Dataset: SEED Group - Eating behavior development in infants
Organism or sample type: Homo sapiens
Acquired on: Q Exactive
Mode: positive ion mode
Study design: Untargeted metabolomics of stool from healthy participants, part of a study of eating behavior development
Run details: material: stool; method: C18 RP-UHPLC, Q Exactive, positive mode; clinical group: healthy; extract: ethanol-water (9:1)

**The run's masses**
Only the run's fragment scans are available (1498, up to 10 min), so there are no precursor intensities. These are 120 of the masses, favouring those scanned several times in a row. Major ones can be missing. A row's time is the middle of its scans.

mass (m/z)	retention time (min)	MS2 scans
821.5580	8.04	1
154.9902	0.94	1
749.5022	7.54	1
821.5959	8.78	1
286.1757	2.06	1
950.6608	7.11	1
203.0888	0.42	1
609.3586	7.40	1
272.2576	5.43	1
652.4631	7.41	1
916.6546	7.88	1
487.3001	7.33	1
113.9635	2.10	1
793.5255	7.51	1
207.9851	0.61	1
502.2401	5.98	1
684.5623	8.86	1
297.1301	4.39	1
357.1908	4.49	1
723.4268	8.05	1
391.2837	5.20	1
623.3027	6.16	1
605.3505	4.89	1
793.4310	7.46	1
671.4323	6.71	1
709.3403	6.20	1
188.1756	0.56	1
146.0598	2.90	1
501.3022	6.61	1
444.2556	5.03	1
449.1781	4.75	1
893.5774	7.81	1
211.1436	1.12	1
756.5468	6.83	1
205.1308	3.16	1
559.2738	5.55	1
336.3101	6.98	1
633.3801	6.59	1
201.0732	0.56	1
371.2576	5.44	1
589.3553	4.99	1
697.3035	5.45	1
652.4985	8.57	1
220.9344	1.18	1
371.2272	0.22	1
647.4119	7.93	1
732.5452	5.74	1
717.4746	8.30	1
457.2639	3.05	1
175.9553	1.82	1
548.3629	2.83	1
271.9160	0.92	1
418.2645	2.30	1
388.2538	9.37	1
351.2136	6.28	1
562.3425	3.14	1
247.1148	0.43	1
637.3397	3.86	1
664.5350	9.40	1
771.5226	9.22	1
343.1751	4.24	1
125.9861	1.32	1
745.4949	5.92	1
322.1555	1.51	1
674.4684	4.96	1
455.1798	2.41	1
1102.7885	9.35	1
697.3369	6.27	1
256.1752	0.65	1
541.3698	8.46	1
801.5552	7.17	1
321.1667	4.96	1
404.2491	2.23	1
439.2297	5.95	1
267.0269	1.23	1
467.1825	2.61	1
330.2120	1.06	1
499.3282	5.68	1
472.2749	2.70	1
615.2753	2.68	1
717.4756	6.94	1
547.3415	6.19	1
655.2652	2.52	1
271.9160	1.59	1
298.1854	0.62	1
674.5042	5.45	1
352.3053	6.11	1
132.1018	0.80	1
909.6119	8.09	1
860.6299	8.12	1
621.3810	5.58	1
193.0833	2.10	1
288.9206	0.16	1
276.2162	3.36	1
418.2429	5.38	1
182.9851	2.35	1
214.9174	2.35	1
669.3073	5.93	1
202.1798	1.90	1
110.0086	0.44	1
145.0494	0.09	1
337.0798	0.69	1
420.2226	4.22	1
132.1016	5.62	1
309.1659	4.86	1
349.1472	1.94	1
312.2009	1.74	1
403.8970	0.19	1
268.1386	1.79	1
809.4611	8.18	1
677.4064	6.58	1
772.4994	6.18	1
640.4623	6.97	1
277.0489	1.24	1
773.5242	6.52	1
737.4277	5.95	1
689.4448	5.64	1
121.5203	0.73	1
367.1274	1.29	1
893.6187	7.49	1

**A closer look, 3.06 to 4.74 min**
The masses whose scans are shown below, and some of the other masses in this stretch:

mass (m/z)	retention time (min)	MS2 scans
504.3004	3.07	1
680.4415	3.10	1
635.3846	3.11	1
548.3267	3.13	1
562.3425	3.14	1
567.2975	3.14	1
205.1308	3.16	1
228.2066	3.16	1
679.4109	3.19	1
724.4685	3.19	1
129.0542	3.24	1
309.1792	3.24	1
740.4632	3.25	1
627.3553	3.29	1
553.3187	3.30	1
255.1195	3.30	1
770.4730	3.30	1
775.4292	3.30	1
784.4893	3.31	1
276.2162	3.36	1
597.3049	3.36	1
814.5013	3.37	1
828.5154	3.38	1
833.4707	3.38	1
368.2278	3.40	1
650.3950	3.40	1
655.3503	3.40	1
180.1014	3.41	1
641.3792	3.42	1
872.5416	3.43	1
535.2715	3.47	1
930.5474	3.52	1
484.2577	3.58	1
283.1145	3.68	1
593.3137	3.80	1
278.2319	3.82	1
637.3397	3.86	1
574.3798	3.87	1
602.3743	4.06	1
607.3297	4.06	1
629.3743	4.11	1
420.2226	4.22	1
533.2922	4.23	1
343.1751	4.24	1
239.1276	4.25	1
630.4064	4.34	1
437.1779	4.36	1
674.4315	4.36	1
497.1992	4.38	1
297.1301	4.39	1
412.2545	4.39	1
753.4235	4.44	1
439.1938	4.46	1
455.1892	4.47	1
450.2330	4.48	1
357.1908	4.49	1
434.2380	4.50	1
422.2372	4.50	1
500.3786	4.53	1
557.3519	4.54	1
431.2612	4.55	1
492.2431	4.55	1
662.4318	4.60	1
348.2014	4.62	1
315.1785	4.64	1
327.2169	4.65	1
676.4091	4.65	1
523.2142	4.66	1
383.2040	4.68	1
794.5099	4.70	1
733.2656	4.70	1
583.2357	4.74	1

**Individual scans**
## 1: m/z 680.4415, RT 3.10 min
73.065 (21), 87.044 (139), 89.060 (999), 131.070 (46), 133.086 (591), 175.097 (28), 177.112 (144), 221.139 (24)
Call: Likely formula C30H62O15 ([M+NH4]+, ion C30H66NO15+).
Chance of each structure for C30H62O15 [M+NH4]+: 43% CCOCCOCCOCCOCCOCCOCCOCCOCCOCCOCCOCCOCCOCCOCCO | 17% OCCOCCOCCOCCOCCOCCOCCCCOCCOCCOCCOCCOCCOCCOCCO | 40% something else
Peaks: 177.112 C8H17O4+ | 131.070 C6H11O3+ | 89.060 C4H9O2+ | 87.044 C4H7O2+

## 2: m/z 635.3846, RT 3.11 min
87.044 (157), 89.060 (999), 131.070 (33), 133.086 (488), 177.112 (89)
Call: Likely HO-PEG14-OH, OCCOCCOCCOCCOCCOCCOCCOCCOCCOCCOCCOCCOCCOCCO (C28H58O15, [M+H]+).
Chance of each structure for C28H58O15 [M+H]+: 83% HO-PEG14-OH, OCCOCCOCCOCCOCCOCCOCCOCCOCCOCCOCCOCCOCCOCCO | 17% something else
Peaks: 177.112 C8H17O4+ (*CCOCCOCCOCCO) | 89.060 C4H9O2+ (*CCOCCO) | 87.044 C4H7O2+

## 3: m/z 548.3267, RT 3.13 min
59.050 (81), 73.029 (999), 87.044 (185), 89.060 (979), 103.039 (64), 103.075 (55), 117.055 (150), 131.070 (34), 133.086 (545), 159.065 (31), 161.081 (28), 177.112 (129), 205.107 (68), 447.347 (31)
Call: Likely formula C23H46O13 ([M+NH4]+, ion C23H50NO13+).
Chance of each structure for C23H46O13 [M+NH4]+: 20% O=COCCOCCOCCOCCOCCOCCOCCOCCOCCOCCOCCO (in silico) | 80% something else
Peaks: 205.107 C9H17O5+ | 177.112 C8H17O4+ | 117.055 C5H9O3+ | 103.075 C5H11O2+ | 103.039 C4H7O3+ | 89.060 C4H9O2+ | 87.044 C4H7O2+ | 73.029 C3H5O2+ | 59.050 C3H7O+

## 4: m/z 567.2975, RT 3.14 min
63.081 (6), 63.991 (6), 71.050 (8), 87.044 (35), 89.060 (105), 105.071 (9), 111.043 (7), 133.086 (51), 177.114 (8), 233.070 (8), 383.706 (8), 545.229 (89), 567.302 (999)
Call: Likely formula C24H48O13 ([M+Na]+, ion C24H48NaO13+). This ion alone may not settle the call.
Peaks: 567.302 precursor | 111.043 C6H7O2+ | 105.071 C8H9+ | 89.060 C4H9O2+ | 87.044 C4H7O2+ | 71.050 C4H7O+

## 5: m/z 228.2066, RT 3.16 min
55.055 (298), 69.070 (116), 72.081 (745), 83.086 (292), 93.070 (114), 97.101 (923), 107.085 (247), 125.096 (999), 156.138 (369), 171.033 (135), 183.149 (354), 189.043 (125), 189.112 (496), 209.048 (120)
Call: Composition C12H26N3O+; not identified further. A better scan would help confirm this.
Peaks: 183.149 C10H19N2O+ loss of C2H7N | 156.138 C9H18NO+ loss of C3H8N2 | 125.096 C8H13O+ | 107.085 C8H11+ | 97.101 C7H13+ | 93.070 C7H9+ | 83.086 C6H11+ | 72.081 C4H10N+ | 69.070 C5H9+ | 55.055 C4H7+

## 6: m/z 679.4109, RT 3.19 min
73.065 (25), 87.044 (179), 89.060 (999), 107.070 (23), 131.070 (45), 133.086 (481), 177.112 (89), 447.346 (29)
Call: Likely HO-PEG15-OH, OCCOCCOCCOCCOCCOCCOCCOCCOCCOCCOCCOCCOCCOCCOCCO (C30H62O16, [M+H]+).
Chance of each structure for C30H62O16 [M+H]+: 86% HO-PEG15-OH, OCCOCCOCCOCCOCCOCCOCCOCCOCCOCCOCCOCCOCCOCCOCCO | 14% something else
Peaks: 177.112 C8H17O4+ (*CCOCCOCCOCCO) | 131.070 C6H11O3+ | 89.060 C4H9O2+ (*CCOCCO) | 87.044 C4H7O2+

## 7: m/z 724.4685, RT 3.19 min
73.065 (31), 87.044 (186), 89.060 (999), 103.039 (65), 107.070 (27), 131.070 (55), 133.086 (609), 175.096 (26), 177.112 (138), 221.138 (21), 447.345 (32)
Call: Tentative composition C32H70NO16+.
Chance of each structure for C32H66O16 [M+NH4]+: 11% OCCOCCOCCOCCOCCOCCOCCOCCCCOCCOCCOCCOCCOCCOCCOCCO (in silico) | 4% CCOCCOCCOCCOCCOCCOCCOCCOCCOCCOCCOCCOCCOCCOCCOCCO | 85% something else
Peaks: 177.112 C8H17O4+ | 131.070 C6H11O3+ | 103.039 C4H7O3+ | 89.060 C4H9O2+ | 87.044 C4H7O2+

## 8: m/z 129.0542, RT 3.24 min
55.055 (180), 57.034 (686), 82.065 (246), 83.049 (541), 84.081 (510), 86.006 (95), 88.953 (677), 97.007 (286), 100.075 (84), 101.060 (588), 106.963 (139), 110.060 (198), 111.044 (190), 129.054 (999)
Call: Mass differences fit H2O to 111.044, CO to 101.060, CH2O2 to 83.049, C2H2O3 to 55.055. Low-mass fragments fit 83.049 C5H7O+, 57.034 C3H5O+, 55.055 C4H7+.

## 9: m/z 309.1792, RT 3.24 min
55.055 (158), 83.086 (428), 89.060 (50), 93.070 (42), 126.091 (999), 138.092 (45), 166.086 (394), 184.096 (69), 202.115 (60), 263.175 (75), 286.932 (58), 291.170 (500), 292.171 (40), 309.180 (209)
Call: Tentative composition C16H25N2O4+. A better scan would help confirm this.
Peaks: 309.180 precursor | 291.170 C16H23N2O3+ loss of H2O | 263.175 C15H23N2O2+ loss of CH2O2 | 184.096 C9H14NO3+ | 166.086 C9H12NO2+ | 138.092 C8H12NO+ | 126.091 C7H12NO+ | 93.070 C7H9+ | 83.086 C6H11+ | 55.055 C4H7+

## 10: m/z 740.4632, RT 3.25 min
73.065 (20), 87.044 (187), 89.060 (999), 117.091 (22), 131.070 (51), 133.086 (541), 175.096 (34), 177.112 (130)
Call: Likely HO-PEG16-OH, OCCOCCOCCOCCOCCOCCOCCOCCOCCOCCOCCOCCOCCOCCOCCOCCO (C32H66O17, [M+NH4]+). Likely class: Organooxygen compounds.
Chance of each structure for C32H66O17 [M+NH4]+: 84% HO-PEG16-OH, OCCOCCOCCOCCOCCOCCOCCOCCOCCOCCOCCOCCOCCOCCOCCOCCO | 16% something else
Peaks: 177.112 C8H17O4+ (*CCOCCOCCOCCO) | 131.070 C6H11O3+ | 89.060 C4H9O2+ (*CCOCCO) | 87.044 C4H7O2+

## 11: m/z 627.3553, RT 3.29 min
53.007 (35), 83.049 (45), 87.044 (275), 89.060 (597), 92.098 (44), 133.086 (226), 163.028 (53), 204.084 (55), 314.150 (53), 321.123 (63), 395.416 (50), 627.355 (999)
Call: Tentatively COCCOCCOCCOCCOCCOCCOCCOCCOCCOCCOCCOCCOCCO (C27H56O14, [M+Na]+). This ion alone may not settle the call.
Peaks: 627.355 precursor | 89.060 C4H9O2+ | 87.044 C4H7O2+ | 83.049 C5H7O+

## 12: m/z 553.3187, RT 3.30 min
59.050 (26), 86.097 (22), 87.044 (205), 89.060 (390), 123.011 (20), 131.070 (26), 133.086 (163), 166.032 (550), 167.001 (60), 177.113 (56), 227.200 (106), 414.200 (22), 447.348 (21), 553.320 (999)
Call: Likely formula C24H50O12 ([M+Na]+, ion C24H50NaO12+). This ion alone may not settle the call.
Peaks: 553.320 precursor | 227.200 C14H27O2+ | 177.113 C8H17O4+ | 131.070 C6H11O3+ | 89.060 C4H9O2+ | 87.044 C4H7O2+ | 59.050 C3H7O+

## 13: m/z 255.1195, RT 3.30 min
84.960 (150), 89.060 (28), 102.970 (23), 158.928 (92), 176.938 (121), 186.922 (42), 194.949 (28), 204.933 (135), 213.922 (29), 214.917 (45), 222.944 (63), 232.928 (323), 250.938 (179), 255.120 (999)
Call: Reads as inorganic or metal-containing ion.

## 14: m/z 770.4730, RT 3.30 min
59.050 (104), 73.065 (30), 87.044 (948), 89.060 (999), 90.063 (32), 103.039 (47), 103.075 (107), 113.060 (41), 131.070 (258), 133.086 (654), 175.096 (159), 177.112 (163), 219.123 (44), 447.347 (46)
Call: Tentative composition C33H72NO18+.
Peaks: 219.123 C10H19O5+ | 177.112 C8H17O4+ | 175.096 C8H15O4+ | 131.070 C6H11O3+ | 113.060 C6H9O2+ | 103.075 C5H11O2+ | 103.039 C4H7O3+ | 89.060 C4H9O2+ | 87.044 C4H7O2+ | 59.050 C3H7O+

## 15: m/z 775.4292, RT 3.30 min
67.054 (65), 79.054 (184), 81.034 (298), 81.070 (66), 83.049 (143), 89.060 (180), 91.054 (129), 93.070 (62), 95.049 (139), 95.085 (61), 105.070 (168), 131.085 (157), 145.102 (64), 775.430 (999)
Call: Tentative composition C33H68NaO18+. This ion alone may not settle the call.
Peaks: 775.430 precursor | 145.102 C11H13+ | 131.085 C10H11+ | 105.070 C8H9+ | 95.085 C7H11+ | 95.049 C6H7O+ | 93.070 C7H9+ | 91.054 C7H7+ | 89.060 C4H9O2+ | 83.049 C5H7O+ | 81.070 C6H9+ | 81.034 C5H5O+ | 79.054 C6H7+ | 67.054 C5H7+

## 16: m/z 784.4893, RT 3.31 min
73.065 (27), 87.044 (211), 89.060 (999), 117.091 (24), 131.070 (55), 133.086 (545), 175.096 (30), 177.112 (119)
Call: Likely HO-PEG17-OH, OCCOCCOCCOCCOCCOCCOCCOCCOCCOCCOCCOCCOCCOCCOCCOCCOCCO (C34H70O18, [M+NH4]+).
Chance of each structure for C34H70O18 [M+NH4]+: 87% HO-PEG17-OH, OCCOCCOCCOCCOCCOCCOCCOCCOCCOCCOCCOCCOCCOCCOCCOCCOCCO | 13% something else
Peaks: 177.112 C8H17O4+ (*CCOCCOCCOCCO) | 131.070 C6H11O3+ | 89.060 C4H9O2+ (*CCOCCO) | 87.044 C4H7O2+

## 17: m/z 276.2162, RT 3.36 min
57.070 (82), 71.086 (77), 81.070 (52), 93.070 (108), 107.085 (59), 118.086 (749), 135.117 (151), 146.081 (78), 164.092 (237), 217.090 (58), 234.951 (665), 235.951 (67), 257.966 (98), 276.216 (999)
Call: Likely formula C14H30NO4 ([M]+, ion C14H30NO4+).
Chance of each structure for C14H30NO4 [M]+: 19% CCCCCCCC[N+](CCO)(CCO)CC(=O)O (in silico) | 81% something else
Peaks: 276.216 precursor | 164.092 C6H14NO4+ | 146.081 C6H12NO3+ | 135.117 C10H15+ | 118.086 C5H12NO2+ | 107.085 C8H11+ | 93.070 C7H9+ | 81.070 C6H9+ | 71.086 C5H11+ | 57.070 C4H9+

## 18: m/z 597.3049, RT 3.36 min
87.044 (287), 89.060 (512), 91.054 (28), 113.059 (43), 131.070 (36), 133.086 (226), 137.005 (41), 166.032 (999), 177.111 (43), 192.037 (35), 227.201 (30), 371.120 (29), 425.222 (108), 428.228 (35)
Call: Low-mass fragments fit 89.060 C4H9O2+, 87.044 C4H7O2+.

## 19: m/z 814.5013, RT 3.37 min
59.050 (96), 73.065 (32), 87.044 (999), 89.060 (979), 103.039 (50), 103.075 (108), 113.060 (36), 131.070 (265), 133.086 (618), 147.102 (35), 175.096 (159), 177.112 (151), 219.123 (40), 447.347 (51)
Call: Likely formula C35H72O19 ([M+NH4]+, ion C35H76NO19+). A better scan would help confirm this.
Chance of each structure for C35H72O19 [M+NH4]+: 6% OCCOCCOCCOCCOCCOCCOCCOCCOCCOCCOCCOCCOCCOCCOCCOCCOCC(O)CO (in silico) | 4% OCCOCCOCCOCCOCC(COCCOCCOCCO)(COCCOCCOCCOCCO)COCCOCCOCCOCCO | 90% something else
Peaks: 447.347 C28H47O4+ | 177.112 C8H17O4+ | 175.096 C8H15O4+ | 131.070 C6H11O3+ | 103.075 C5H11O2+ | 103.039 C4H7O3+ | 89.060 C4H9O2+ | 87.044 C4H7O2+ | 59.050 C3H7O+

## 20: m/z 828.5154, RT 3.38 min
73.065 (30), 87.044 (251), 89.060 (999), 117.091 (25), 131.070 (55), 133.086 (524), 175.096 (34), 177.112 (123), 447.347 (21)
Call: Likely OCCOCCOCCOCCOCCOCCOCCOCCOCCOCCOCCOCCOCCOCCOCCOCCOCCOCCO (C36H74O19, [M+NH4]+). Likely class: Organooxygen compounds.
Chance of each structure for C36H74O19 [M+NH4]+: 70% OCCOCCOCCOCCOCCOCCOCCOCCOCCOCCOCCOCCOCCOCCOCCOCCOCCOCCO | 30% something else
Peaks: 177.112 C8H17O4+ (*CCOCCOCCOCCO) | 131.070 C6H11O3+ | 89.060 C4H9O2+ (*CCOCCO) | 87.044 C4H7O2+

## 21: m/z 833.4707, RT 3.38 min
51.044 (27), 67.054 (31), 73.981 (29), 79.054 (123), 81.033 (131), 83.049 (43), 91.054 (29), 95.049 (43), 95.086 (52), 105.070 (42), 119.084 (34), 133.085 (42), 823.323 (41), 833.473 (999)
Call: Elutes with scan 20, and the two masses fit one molecule, C36H74O19, as [M+NH4]+ there and [M+Na]+ here. Tentatively OCCOCCOCCOCCOCCOCCOCCOCCOCCOCCOCCOCCOCCOCCOCCOCCOCCOCCO (C36H74O19, [M+Na]+). This ion alone may not settle the call.
Peaks: 833.473 precursor | 105.070 C8H9+ | 95.086 C7H11+ | 95.049 C6H7O+ | 91.054 C7H7+ | 83.049 C5H7O+ | 81.033 C5H5O+ | 79.054 C6H7+ | 67.054 C5H7+

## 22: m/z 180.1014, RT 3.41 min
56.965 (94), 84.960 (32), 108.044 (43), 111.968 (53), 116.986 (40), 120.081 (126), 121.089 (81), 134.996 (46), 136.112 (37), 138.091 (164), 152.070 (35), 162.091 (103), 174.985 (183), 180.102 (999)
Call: Likely formula C10H13NO2 ([M+H]+, ion C10H14NO2+).
Chance of each structure for C10H13NO2 [M+H]+: 25% phenacetin, CCOc1ccc(NC(C)=O)cc1 | 75% something else
Peaks: 180.102 precursor | 162.091 C10H12NO+ loss of H2O | 152.070 C8H10NO2+ loss of C2H4 | 138.091 C8H12NO+ loss of C2H2O | 136.112 C9H14N+ loss of CO2 | 121.089 C8H11N+• | 120.081 C8H10N+ loss of C2H4O2 | 108.044 C6H6NO+ loss of C4H8O

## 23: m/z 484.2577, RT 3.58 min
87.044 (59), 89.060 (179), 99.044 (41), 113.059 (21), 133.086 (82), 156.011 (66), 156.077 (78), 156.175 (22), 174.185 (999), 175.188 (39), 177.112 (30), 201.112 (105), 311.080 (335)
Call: Low-mass fragments fit 174.185 C10H24NO+, 89.060 C4H9O2+, 87.044 C4H7O2+.

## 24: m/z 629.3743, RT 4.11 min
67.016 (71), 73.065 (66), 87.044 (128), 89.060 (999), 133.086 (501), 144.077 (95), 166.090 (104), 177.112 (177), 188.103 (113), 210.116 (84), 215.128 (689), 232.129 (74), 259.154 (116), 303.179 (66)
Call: Likely formula C29H56O14 ([M+H]+, ion C29H57O14+).
Chance of each structure for C29H56O14 [M+H]+: 14% O=C(O)CCCCCCCC(=O)OCCOCCOCCOCCOCCOCCOCCOCCOCCOCCO (in silico) | 3% O=C(CCCCCCCC(=O)OCCOCCOCCOCCOCCO)OCCOCCOCCOCCOCCO (in silico) | 3% O=C(CCCCCCCC(=O)OCCOCCOCCOCCOCCOCCO)OCCOCCOCCOCCO (in silico) | 80% something else
Peaks: 303.179 C15H27O6+ | 259.154 C13H23O5+ | 215.128 C11H19O4+ | 177.112 C8H17O4+ | 89.060 C4H9O2+ | 87.044 C4H7O2+ | 73.065 C4H9O+

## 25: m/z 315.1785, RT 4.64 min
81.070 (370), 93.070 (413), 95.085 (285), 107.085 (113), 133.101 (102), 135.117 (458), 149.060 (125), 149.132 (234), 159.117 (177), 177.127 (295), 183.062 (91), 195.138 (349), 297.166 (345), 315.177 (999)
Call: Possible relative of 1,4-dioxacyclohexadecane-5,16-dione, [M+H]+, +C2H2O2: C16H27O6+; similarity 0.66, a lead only. Tentative formulas, best first: C16H27O6+ 0.79. Assuming C16H27O6+: assigned ions: 195.138 C12H19O2+, 177.127 C12H17O+, 159.117 C12H15+, 149.132 C11H17+, 149.060 C9H9O2+, 135.117 C10H15+, 107.085 C8H11+, 95.085 C7H11+, 93.070 C7H9+, 81.070 C6H9+. Mass differences fit C6H12O6 to 135.117.

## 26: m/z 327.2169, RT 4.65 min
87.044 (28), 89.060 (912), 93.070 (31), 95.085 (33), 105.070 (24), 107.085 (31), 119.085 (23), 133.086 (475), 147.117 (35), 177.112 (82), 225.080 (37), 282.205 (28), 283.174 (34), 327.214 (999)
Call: Tentative formulas, best first: C18H31O5+ 0.42. Low-mass fragments fit 89.060 C4H9O2+.

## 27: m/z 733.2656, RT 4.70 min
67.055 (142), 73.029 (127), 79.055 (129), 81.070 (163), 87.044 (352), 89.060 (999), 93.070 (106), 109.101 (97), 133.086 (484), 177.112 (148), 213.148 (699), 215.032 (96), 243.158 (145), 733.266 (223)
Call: Tentative composition C34H46NaO16+. This ion alone may not settle the call.
Peaks: 733.266 precursor | 243.158 C13H23O4+ | 215.032 C10H8NaO4+ | 213.148 C12H21O3+ | 177.112 C8H17O4+ | 109.101 C8H13+ | 93.070 C7H9+ | 89.060 C4H9O2+ | 87.044 C4H7O2+ | 81.070 C6H9+ | 79.055 C6H7+ | 73.029 C3H5O2+ | 67.055 C5H7+

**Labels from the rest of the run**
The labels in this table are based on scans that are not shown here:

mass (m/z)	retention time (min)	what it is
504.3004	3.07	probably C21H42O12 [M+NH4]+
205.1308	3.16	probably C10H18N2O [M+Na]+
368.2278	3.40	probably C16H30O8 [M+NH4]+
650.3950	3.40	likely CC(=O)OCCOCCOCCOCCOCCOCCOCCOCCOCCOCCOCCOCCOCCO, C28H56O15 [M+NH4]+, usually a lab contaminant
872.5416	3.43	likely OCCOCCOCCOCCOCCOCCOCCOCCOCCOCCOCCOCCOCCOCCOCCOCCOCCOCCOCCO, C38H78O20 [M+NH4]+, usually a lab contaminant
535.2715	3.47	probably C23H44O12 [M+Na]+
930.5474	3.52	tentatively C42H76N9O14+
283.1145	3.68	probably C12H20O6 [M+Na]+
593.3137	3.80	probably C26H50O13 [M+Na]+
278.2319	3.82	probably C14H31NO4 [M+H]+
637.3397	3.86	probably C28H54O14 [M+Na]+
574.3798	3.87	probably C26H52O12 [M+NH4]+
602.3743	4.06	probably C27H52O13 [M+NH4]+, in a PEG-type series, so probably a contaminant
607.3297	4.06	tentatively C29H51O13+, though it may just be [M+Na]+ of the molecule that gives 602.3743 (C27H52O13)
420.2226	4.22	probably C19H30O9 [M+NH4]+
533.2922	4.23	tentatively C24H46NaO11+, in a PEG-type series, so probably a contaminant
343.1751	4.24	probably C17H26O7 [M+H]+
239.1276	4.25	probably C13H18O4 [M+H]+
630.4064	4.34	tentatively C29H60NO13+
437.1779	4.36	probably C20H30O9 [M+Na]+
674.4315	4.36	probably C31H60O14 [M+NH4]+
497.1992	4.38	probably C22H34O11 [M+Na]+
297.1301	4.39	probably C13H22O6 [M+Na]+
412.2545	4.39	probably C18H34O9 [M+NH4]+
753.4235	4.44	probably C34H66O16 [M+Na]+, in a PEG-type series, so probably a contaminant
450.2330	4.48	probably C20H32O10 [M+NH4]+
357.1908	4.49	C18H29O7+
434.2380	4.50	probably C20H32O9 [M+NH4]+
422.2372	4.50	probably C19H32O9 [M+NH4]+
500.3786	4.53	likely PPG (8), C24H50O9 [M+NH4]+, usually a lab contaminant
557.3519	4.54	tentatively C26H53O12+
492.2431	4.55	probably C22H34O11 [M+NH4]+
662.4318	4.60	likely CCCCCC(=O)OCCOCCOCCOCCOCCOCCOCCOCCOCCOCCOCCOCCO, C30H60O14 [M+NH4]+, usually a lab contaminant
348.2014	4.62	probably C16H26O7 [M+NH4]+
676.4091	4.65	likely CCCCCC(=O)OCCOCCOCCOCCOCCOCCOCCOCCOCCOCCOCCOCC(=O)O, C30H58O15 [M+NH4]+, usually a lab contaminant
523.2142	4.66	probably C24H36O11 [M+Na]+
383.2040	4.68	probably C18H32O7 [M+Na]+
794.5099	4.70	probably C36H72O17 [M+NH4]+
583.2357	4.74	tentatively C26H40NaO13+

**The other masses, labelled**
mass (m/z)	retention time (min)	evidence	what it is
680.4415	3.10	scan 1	probably C30H62O15 [M+NH4]+, in a PEG-type series, so probably a contaminant
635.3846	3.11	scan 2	likely HO-PEG14-OH, C28H58O15 [M+H]+, usually a lab contaminant
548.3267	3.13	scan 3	probably C23H46O13 [M+NH4]+
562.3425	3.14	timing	probably [M+NH4]+ of the molecule that gives 567.2975 (C24H48O13)
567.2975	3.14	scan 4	probably C24H48O13 [M+Na]+
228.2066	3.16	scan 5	probably C12H26N3O+
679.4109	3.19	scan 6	likely HO-PEG15-OH, C30H62O16 [M+H]+, usually a lab contaminant
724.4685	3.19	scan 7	tentatively C32H70NO16+, in a PEG-type series, so probably a contaminant
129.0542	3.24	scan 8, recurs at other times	unknown (perhaps background, or a peak's tail)
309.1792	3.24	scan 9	tentatively C16H25N2O4+
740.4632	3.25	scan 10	likely HO-PEG16-OH, C32H66O17 [M+NH4]+, usually a lab contaminant
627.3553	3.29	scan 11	tentatively COCCOCCOCCOCCOCCOCCOCCOCCOCCOCCOCCOCCOCCO, C27H56O14 [M+Na]+, usually a lab contaminant
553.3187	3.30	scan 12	probably C24H50O12 [M+Na]+
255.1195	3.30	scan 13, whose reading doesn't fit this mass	unknown
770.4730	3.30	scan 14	tentatively C33H72NO18+
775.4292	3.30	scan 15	tentatively C33H68NaO18+
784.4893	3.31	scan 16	likely HO-PEG17-OH, C34H70O18 [M+NH4]+, usually a lab contaminant
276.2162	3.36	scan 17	probably C14H30NO4 [M]+
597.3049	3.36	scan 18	unknown
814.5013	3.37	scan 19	probably C35H72O19 [M+NH4]+
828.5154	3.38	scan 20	likely OCCOCCOCCOCCOCCOCCOCCOCCOCCOCCOCCOCCOCCOCCOCCOCCOCCOCCO, C36H74O19 [M+NH4]+, usually a lab contaminant
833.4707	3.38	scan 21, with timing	probably [M+Na]+ of the molecule that gives 828.5154 (C36H74O19), usually a lab contaminant
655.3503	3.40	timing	probably [M+Na]+ of the molecule that gives 650.3950 (C28H56O15), usually a lab contaminant
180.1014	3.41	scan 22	probably C10H13NO2 [M+H]+
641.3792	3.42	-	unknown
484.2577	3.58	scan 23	unknown
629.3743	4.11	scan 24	probably C29H56O14 [M+H]+
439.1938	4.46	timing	probably [M+Na]+ of the molecule that gives 434.2380 (C20H32O9)
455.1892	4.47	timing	probably [M+Na]+ of the molecule that gives 450.2330 (C20H32O10)
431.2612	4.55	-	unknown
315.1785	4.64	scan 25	unknown
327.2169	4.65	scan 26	unknown
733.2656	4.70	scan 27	tentatively C34H46NaO16+

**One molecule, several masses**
- At 3.14 min, 2 masses probably come from one molecule, C24H48O13: 567.2975 [M+Na]+ and 562.3425 [M+NH4]+.
- At 3.38 min, 2 masses probably come from one molecule, likely OCCOCCOCCOCCOCCOCCOCCOCCOCCOCCOCCOCCOCCOCCOCCOCCOCCOCCO (C36H74O19), usually a lab contaminant: 828.5154 [M+NH4]+ and 833.4707 [M+Na]+.
- At 3.40 min, 2 masses probably come from one molecule, likely CC(=O)OCCOCCOCCOCCOCCOCCOCCOCCOCCOCCOCCOCCOCCO (C28H56O15), usually a lab contaminant: 650.3950 [M+NH4]+ and 655.3503 [M+Na]+.
- At 4.48 min, 2 masses probably come from one molecule, C20H32O10: 450.2330 [M+NH4]+ and 455.1892 [M+Na]+.
- At 4.50 min, 2 masses probably come from one molecule, C20H32O9: 434.2380 [M+NH4]+ and 439.1938 [M+Na]+.